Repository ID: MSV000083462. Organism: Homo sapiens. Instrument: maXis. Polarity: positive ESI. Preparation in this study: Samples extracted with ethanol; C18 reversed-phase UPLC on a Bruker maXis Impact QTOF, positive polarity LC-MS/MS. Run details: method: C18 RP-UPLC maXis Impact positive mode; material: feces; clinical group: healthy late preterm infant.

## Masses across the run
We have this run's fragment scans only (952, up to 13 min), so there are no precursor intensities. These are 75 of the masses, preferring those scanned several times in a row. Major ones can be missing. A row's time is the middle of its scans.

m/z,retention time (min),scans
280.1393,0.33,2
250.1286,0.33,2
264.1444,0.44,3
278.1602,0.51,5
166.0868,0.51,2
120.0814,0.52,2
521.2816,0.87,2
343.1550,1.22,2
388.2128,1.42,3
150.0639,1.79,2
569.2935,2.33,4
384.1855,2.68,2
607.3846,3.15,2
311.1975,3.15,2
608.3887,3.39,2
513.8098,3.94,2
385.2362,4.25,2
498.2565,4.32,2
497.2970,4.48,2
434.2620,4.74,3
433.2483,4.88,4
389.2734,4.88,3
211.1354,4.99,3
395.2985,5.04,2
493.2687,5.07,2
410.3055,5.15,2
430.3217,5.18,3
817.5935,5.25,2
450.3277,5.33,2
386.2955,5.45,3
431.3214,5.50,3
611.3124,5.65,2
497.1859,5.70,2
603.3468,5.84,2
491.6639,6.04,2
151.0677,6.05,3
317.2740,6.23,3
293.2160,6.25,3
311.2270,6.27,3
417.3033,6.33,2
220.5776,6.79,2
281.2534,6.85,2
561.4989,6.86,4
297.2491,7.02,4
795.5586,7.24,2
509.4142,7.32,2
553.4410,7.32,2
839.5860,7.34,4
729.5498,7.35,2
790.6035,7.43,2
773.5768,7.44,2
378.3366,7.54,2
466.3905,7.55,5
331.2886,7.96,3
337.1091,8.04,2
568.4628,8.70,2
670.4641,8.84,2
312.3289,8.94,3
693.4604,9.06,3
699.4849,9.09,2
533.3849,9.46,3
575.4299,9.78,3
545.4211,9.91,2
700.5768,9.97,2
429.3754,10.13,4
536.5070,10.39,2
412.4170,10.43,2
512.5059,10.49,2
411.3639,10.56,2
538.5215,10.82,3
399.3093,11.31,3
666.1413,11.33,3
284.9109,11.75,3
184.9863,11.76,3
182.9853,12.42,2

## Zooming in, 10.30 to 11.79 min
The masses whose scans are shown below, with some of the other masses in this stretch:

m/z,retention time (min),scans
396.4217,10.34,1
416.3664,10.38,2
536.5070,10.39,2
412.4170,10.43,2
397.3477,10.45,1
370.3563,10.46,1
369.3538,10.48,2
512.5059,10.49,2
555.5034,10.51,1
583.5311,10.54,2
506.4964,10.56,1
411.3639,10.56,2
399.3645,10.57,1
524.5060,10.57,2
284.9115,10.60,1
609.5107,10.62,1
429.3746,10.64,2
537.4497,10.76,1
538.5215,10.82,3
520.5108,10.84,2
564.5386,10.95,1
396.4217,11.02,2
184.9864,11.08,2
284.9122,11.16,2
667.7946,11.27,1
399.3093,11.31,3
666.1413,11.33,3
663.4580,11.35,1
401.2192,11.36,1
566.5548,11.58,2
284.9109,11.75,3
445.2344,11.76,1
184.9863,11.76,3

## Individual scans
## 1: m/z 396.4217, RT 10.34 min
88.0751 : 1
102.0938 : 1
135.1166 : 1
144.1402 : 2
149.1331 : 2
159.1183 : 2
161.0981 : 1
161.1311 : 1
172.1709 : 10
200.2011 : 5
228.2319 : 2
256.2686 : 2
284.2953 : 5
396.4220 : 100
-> Tentatively N-hexadecyldecanamide, CCCCCCCCCCCCCCCCNC(=O)CCCCCCCCC or a related isomer (C26H53NO, [M+H]+). Class: Fatty Acyls.
Chance of each structure for C26H53NO [M+H]+: N-hexadecyldecanamide, CCCCCCCCCCCCCCCCNC(=O)CCCCCCCCC: 0.40; N-octyloctadecanamide, CCCCCCCCCCCCCCCCCC(=O)NCCCCCCCC: 0.12; 16-methyl-N-octylheptadecanamide, CCCCCCCCNC(=O)CCCCCCCCCCCCCCC(C)C: 0.04; something else: 0.44

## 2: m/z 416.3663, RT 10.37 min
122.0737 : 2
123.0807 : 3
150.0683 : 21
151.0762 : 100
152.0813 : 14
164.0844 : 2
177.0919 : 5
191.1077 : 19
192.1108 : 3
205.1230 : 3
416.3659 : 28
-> Formula candidates: C26H46N3O+, score 0.46.

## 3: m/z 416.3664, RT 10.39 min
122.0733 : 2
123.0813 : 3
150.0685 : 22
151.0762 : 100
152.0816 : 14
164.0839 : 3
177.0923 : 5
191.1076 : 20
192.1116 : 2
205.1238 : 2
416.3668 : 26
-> Formula candidates: C26H46N3O+, score 0.30.

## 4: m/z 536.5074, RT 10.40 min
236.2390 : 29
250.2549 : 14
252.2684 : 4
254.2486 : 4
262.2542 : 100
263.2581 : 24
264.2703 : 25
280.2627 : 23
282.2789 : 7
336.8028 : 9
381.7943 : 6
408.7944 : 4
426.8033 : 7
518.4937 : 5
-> Likely formula C34H65NO3 ([M+H]+, ion C34H66NO3+). This scan alone may not settle the call.

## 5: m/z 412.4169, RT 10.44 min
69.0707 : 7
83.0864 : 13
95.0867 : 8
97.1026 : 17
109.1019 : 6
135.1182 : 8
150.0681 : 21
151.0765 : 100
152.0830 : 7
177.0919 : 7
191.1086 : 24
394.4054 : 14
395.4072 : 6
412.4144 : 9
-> Neutral losses: H2O to 394.4054. Assigned product ions: 394.4054 C26H52NO+, 97.1026 C7H13+, 95.0867 C7H11+, 83.0864 C6H11+. Best ion formula, uncertain: C26H54NO2+.

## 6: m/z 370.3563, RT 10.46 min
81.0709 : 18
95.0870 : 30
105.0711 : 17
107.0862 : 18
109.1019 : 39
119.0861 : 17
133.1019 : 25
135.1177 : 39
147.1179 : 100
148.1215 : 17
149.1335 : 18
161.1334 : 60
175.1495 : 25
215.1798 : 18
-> Likely formula C27H48O2 ([M+H-2H2O]+, ion C27H45+). Class: Steroids and steroid derivatives. What was isolated is the M+1 isotope of that ion.

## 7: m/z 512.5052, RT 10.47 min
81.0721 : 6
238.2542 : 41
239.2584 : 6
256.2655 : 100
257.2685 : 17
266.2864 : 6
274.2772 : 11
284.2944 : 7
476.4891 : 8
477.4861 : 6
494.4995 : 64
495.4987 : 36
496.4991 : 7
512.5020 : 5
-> Assigned ions: 494.4995 C32H64NO2+, 256.2655 C16H34NO+, 238.2542 C16H32N+. Likely formula C32H65NO3 ([M+H]+, ion C32H66NO3+). Class: Sphingolipids.

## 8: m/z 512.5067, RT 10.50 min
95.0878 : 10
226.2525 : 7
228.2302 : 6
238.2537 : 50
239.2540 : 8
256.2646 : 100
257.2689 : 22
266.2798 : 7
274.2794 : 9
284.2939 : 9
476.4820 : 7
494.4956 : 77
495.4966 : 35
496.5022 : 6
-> Neutral losses: H2O to 494.4956. A weak lead: Cer 32:0;O2, C32H65NO3, [M+H]+. This scan alone may not settle the call.

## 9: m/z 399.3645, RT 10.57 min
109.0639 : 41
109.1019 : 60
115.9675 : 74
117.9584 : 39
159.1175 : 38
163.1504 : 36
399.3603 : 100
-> Ion formula C28H47O+; adduct and structure open. This scan alone may not settle the call.

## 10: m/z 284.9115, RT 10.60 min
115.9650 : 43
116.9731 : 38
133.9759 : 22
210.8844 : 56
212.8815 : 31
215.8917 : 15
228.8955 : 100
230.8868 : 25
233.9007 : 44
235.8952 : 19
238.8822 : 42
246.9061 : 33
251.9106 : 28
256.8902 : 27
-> Reads as inorganic or metal-containing ion.

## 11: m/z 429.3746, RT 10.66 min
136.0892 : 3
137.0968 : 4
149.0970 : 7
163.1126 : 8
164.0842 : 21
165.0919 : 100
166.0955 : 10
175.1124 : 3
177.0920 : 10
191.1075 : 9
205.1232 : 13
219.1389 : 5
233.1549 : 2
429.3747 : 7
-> Likely formula C29H48O2 ([M+H]+, ion C29H49O2+). Class: Prenol lipids.

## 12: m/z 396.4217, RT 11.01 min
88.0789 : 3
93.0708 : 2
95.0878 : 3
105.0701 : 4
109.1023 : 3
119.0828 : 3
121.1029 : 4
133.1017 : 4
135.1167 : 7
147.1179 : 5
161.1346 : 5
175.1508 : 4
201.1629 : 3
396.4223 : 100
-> Best ion formula, uncertain: C26H54NO+. This scan alone may not settle the call.

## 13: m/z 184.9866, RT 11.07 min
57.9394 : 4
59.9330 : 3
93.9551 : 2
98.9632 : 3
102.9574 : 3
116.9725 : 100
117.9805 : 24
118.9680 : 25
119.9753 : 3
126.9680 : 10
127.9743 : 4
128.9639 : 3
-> Reads as inorganic or metal-containing ion.

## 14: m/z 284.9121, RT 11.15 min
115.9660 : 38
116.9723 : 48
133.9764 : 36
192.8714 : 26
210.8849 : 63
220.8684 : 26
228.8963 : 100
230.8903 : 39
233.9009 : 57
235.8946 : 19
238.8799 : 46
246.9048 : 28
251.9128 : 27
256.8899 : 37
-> Reads as inorganic or metal-containing ion.

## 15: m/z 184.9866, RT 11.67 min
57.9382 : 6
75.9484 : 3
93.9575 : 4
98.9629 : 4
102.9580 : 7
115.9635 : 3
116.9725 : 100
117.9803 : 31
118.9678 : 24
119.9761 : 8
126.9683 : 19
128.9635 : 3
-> Reads as inorganic or metal-containing ion.

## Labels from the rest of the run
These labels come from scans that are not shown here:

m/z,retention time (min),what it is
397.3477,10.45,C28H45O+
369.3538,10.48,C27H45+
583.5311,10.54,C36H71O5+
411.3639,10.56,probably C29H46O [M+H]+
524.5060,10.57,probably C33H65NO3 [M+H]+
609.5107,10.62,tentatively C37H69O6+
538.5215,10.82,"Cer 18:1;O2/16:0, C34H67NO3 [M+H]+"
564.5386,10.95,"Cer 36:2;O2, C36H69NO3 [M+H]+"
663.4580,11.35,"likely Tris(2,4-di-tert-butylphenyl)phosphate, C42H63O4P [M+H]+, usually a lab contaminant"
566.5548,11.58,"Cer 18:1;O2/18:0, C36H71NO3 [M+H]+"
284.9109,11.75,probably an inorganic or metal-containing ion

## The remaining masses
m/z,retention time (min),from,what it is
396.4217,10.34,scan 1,"tentatively N-hexadecyldecanamide or an isomer, C26H53NO [M+H]+"
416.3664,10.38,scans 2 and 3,no label
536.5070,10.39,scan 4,probably C34H65NO3 [M+H]+
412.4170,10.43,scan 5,tentatively C26H54NO2+
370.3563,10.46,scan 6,perhaps an isotope peak of C27H45+
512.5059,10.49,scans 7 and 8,"tentatively Cer 32:0;O2, C32H65NO3 [M+H]+"
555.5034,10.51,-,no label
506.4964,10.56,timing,probably [M+H-H2O]+ of the molecule that gives 524.5060 (C33H65NO3)
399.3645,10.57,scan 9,probably C28H47O+
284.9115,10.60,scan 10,probably an inorganic or metal-containing ion
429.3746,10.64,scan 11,probably C29H48O2 [M+H]+
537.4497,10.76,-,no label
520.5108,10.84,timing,probably [M+H-H2O]+ of the molecule that gives 538.5215 (Cer 18:1;O2/16:0)
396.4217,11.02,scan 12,tentatively C26H54NO+
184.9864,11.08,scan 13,probably an inorganic or metal-containing ion
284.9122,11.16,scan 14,probably an inorganic or metal-containing ion
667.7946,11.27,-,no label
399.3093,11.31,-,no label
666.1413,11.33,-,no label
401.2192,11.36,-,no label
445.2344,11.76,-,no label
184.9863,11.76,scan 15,probably an inorganic or metal-containing ion

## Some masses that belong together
- At 10.57 min, 2 masses probably come from one molecule, C33H65NO3: 524.5060 [M+H]+ and 506.4964 [M+H-H2O]+.
- At 10.82 min, 2 masses probably come from one molecule, Cer 18:1;O2/16:0 (C34H67NO3): 538.5215 [M+H]+ and 520.5108 [M+H-H2O]+.